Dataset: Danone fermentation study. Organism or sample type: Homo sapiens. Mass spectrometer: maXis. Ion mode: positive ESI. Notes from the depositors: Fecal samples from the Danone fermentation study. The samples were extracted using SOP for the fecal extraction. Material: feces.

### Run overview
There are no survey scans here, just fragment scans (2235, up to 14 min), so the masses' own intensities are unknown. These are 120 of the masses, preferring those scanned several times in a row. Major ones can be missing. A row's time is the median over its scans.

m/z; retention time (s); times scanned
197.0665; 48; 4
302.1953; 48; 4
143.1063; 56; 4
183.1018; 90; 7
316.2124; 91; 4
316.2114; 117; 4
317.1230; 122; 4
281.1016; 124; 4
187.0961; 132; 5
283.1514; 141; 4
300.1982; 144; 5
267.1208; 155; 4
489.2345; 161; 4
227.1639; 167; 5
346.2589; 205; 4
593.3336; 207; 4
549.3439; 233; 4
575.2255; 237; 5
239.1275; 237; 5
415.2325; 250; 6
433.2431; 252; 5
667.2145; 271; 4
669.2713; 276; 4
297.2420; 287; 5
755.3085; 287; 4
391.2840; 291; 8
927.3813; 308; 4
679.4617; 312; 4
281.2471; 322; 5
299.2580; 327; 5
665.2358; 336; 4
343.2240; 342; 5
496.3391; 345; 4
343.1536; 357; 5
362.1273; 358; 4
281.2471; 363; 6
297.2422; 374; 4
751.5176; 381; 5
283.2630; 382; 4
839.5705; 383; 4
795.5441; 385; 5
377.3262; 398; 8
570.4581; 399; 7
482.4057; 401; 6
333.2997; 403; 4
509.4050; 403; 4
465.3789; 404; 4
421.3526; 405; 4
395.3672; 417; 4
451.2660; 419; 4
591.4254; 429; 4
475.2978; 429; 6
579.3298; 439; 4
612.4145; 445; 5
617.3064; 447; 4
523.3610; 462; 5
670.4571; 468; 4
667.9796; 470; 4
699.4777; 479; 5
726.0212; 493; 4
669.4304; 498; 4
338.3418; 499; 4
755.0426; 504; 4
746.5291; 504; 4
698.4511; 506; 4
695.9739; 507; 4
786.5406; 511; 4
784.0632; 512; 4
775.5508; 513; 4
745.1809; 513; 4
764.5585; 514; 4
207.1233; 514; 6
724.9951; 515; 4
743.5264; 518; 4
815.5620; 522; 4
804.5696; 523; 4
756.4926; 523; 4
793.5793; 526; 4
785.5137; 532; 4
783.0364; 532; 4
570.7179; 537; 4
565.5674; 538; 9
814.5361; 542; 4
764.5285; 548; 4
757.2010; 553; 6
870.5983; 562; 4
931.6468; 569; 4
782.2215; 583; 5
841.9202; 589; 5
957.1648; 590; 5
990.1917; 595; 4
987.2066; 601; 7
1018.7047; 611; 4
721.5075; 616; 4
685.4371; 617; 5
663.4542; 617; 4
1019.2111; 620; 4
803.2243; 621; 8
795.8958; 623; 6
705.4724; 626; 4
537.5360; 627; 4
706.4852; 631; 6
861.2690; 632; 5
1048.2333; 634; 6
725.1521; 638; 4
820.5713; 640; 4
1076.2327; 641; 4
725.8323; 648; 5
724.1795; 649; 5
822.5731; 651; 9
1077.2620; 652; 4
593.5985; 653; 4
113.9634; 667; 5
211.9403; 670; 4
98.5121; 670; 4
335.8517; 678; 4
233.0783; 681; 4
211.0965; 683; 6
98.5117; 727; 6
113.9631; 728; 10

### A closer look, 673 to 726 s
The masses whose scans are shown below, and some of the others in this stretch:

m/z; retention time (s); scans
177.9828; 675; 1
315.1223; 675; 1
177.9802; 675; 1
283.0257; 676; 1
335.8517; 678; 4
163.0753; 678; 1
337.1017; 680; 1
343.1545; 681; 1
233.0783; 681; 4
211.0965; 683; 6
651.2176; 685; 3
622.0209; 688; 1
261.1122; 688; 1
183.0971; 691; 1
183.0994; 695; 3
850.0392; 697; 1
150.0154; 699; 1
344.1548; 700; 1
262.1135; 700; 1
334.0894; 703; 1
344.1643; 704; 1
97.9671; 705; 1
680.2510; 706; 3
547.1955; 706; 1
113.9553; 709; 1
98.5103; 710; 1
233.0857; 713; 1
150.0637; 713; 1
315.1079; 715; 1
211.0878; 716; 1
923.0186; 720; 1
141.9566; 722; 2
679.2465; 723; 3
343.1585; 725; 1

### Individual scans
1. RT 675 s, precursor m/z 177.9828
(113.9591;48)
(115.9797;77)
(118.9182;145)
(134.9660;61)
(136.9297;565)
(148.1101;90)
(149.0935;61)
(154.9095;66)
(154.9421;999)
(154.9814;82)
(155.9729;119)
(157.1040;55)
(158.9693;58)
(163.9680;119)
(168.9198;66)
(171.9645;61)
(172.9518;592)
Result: Reads as inorganic or metal-containing ion.

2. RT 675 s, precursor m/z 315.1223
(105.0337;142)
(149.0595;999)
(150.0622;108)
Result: Likely Diethylene glycol dibenzoate, O=C(OCCOCCOC(=O)c1ccccc1)c1ccccc1 (C18H18O5, [M+H]+). A better scan would help confirm this.
Assigned peaks: 105.0337 C7H5O+ benzoyl; 149.0595 C9H9O2+ (*CCOC(=O)c1ccccc1)
Possible structures for C18H18O5 [M+H]+ (probability): Diethylene glycol dibenzoate, O=C(OCCOCCOC(=O)c1ccccc1)c1ccccc1, p=0.83; none of these, p=0.17

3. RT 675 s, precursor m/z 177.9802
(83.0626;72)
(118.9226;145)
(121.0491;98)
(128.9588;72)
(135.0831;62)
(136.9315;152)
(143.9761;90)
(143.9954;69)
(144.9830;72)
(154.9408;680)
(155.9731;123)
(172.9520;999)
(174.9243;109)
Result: Reads as inorganic or metal-containing ion.

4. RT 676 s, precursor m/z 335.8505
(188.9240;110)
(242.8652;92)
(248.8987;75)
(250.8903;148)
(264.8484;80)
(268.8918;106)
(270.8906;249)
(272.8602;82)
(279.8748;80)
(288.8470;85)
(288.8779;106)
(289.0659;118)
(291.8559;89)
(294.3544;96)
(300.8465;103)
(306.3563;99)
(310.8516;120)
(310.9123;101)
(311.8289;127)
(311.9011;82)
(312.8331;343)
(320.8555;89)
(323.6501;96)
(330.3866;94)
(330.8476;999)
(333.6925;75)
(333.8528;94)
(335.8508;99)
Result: Reads as inorganic or metal-containing ion.

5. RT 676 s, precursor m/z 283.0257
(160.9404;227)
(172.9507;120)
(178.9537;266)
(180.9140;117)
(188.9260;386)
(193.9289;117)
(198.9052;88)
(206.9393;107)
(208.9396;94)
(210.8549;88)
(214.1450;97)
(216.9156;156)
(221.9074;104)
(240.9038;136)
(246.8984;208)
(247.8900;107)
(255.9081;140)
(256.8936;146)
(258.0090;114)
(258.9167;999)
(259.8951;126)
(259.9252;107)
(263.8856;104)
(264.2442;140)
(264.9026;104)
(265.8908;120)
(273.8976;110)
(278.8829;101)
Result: Reads as inorganic or metal-containing ion.

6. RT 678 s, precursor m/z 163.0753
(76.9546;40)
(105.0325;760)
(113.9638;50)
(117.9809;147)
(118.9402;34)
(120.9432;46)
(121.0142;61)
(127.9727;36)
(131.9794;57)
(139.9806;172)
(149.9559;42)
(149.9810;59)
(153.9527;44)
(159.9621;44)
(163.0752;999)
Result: Likely formula C10H10O2 ([M+H]+, ion C10H11O2+).
Assigned peaks: 105.0325 C7H5O+ (loss of C3H6O); 163.0752 C10H11O2+ precursor
Possible structures for C10H10O2 [M+H]+ (probability): 3-methyl-2,4-benzodioxepine, CC1OC=c2ccccc2=CO1, p=0.12; Benzoylacetone, CC(=O)CC(=O)c1ccccc1, p=0.11; Allyl benzoate, C=CCOC(=O)c1ccccc1, p=0.10; none of these, p=0.67

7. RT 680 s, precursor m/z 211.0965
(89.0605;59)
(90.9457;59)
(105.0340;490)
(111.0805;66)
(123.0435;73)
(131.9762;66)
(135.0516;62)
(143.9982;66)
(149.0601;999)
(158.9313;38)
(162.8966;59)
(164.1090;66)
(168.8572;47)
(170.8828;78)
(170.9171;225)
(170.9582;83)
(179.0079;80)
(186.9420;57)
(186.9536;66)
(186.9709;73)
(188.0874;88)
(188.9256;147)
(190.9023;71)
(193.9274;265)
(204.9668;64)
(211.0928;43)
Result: Likely 2-(2-Hydroxyethoxy)ethyl benzoate, O=C(OCCOCCO)c1ccccc1 (C11H14O4, [M+H]+). Class: Benzene and substituted derivatives.
Assigned peaks: 105.0340 C7H5O+ benzoyl; 111.0805 C7H11O+ (loss of C4H4O3); 123.0435 C7H7O2+ (*OC(=O)c1ccccc1); 149.0601 C9H9O2+ (*CCOC(=O)c1ccccc1)
Possible structures for C11H14O4 [M+H]+ (probability): 2-(2-Hydroxyethoxy)ethyl benzoate, O=C(OCCOCCO)c1ccccc1, p=0.73; none of these, p=0.27

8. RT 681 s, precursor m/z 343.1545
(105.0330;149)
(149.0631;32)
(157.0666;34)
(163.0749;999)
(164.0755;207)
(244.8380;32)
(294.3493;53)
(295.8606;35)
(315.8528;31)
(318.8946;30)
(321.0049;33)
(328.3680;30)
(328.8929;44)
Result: Tentatively Di(propylene glycol) dibenzoate, CC(COCC(C)OC(=O)c1ccccc1)OC(=O)c1ccccc1 or a related isomer (C20H22O5, [M+H]+). A better scan would help confirm this.
Assigned peaks: 105.0330 C7H5O+; 163.0749 C10H11O2+ (loss of C10H12O3)
Possible structures for C20H22O5 [M+H]+ (probability): Di(propylene glycol) dibenzoate, CC(COCC(C)OC(=O)c1ccccc1)OC(=O)c1ccccc1, p=0.46; 2-(2-benzoyloxypropoxy)propyl benzoate, CC(COC(=O)c1ccccc1)OCC(C)OC(=O)c1ccccc1, p=0.06; 3-(3-benzoyloxypropoxy)propyl benzoate, O=C(OCCCOCCCOC(=O)c1ccccc1)c1ccccc1, p=0.05; none of these, p=0.43

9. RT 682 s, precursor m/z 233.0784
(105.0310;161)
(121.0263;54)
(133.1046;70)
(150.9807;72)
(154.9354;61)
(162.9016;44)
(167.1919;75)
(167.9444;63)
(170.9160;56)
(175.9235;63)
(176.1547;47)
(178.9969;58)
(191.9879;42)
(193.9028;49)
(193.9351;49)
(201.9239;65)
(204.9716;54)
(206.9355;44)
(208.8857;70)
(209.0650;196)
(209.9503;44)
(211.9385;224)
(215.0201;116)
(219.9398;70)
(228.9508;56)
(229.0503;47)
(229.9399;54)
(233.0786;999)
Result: Elutes with scan 7, and the two masses fit one molecule, C11H14O4, as [M+H]+ there and [M+Na]+ here. The ion is then C11H14NaO4+.

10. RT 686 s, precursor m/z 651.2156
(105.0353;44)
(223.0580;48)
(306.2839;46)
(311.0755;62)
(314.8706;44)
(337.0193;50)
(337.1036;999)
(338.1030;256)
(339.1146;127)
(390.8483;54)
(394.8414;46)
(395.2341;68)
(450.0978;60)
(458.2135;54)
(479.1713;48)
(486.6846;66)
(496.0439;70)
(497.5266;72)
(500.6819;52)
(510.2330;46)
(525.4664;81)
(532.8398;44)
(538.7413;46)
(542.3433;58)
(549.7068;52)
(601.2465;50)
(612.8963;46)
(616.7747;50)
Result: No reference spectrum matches. Formula candidates: C31H36N2NaO12+, score 0.18.

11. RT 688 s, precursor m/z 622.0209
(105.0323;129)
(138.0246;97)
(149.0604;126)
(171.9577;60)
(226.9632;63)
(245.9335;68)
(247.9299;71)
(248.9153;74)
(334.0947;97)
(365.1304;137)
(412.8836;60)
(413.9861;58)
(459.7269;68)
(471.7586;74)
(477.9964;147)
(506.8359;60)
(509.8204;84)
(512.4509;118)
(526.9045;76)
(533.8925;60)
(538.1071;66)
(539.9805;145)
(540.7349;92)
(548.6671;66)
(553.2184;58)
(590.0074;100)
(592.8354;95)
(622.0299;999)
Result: Reads as inorganic or metal-containing ion.

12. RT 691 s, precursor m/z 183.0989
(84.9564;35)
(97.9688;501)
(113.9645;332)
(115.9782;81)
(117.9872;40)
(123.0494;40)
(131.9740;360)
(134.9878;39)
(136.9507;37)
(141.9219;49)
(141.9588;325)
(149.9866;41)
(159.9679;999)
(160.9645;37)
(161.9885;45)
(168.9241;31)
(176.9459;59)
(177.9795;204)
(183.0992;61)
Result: Reads as inorganic or metal-containing ion.

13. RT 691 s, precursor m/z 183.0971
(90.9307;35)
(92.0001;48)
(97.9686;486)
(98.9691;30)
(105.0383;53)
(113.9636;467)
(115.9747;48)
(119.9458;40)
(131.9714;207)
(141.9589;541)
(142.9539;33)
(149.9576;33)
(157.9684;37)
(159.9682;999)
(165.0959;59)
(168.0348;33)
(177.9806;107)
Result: Reads as inorganic or metal-containing ion.

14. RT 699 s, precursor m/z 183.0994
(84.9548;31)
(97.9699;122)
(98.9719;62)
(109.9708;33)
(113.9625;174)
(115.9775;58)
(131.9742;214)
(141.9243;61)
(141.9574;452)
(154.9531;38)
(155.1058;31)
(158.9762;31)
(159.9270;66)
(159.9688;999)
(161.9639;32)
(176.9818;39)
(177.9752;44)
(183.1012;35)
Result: Reads as inorganic or metal-containing ion.

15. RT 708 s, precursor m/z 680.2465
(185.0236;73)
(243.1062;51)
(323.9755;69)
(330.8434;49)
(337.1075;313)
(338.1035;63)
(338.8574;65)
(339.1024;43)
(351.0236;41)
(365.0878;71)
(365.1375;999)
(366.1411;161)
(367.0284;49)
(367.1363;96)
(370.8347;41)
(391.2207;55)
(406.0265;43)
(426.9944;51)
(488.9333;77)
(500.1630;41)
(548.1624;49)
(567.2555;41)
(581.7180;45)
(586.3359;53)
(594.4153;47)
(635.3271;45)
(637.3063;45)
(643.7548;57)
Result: Best ion formula, uncertain: C35H35N8O5S+. The selected precursor is its M+1 isotope peak.

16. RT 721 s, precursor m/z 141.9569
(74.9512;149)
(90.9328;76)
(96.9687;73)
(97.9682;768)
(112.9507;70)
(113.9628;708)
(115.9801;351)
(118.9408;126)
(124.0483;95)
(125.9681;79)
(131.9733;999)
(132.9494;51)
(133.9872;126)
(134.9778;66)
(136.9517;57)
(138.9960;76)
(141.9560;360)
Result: Reads as inorganic or metal-containing ion.

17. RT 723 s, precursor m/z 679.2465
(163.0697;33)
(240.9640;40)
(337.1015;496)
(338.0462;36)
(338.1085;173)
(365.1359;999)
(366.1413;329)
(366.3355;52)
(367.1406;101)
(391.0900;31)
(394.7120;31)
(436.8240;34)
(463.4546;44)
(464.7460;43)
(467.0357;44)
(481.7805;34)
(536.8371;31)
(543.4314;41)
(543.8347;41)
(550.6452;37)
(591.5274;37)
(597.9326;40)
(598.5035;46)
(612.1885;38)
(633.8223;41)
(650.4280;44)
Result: Best ion formula, uncertain: C35H35N8O5S+. A better scan would help confirm this.
Possible structures for C35H34N8O5S [M+H]+ (probability): [C-]#[N+]C(=Cc1cc2c(s1)-c1ccc(N(C)CCOC(=O)NCc3ccc(COc4nc(N)nc5nc[nH]c45)cc3)cc1C2(C)C)C(=O)OC, p=0.11; COC(=O)C(C#N)=Cc1cc2c(s1)-c1ccc(N(C)CCOC(=O)NCc3ccc(COc4nc(N)nc5nc[nH]c45)cc3)cc1C2(C)C, p=0.05; none of these, p=0.84

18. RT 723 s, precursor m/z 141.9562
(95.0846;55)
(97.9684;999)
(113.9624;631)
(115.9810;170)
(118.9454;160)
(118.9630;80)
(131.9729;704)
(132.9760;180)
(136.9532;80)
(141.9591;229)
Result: Reads as inorganic or metal-containing ion.

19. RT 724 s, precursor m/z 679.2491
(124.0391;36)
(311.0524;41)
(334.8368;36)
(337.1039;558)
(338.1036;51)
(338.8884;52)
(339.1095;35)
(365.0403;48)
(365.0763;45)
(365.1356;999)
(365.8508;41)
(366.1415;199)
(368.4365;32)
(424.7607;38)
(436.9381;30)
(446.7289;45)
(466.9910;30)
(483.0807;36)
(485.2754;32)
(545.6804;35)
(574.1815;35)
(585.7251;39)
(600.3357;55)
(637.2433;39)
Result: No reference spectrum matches. Formula candidates: C27H43N4O14S+, score 0.13.

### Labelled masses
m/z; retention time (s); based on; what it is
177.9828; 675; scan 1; probably an inorganic or metal-containing ion
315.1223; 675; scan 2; likely Diethylene glycol dibenzoate, C18H18O5 [M+H]+, usually a lab contaminant
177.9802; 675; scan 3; probably an inorganic or metal-containing ion
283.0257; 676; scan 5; probably an inorganic or metal-containing ion
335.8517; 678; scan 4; probably an inorganic or metal-containing ion
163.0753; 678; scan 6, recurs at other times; probably C10H10O2 [M+H]+ (perhaps background, or a peak's tail)
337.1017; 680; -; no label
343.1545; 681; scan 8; tentatively Di(propylene glycol) dibenzoate or an isomer, C20H22O5 [M+H]+, usually a lab contaminant
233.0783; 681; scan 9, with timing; probably [M+Na]+ of the molecule that gives 211.0965 (likely 2-(2-Hydroxyethoxy)ethyl benzoate), usually a lab contaminant
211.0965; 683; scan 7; likely 2-(2-Hydroxyethoxy)ethyl benzoate, C11H14O4 [M+H]+, usually a lab contaminant
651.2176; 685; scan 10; no label
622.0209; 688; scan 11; probably an inorganic or metal-containing ion
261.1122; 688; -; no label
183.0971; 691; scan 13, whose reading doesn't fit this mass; no label
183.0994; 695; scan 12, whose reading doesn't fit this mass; no label
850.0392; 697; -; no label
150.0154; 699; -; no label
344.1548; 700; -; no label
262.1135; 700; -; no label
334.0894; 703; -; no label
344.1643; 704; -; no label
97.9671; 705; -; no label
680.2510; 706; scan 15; perhaps an isotope peak of C35H35N8O5S+
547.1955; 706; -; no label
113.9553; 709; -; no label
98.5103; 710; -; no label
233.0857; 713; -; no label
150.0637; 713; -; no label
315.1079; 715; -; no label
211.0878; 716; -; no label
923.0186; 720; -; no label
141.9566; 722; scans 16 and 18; probably an inorganic or metal-containing ion
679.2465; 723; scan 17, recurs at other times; tentatively C35H35N8O5S+ (perhaps background, or a peak's tail)
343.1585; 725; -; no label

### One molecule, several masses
- At 683 s, 2 masses probably come from one molecule, likely 2-(2-Hydroxyethoxy)ethyl benzoate (C11H14O4), usually a lab contaminant: 211.0965 [M+H]+ and 233.0783 [M+Na]+.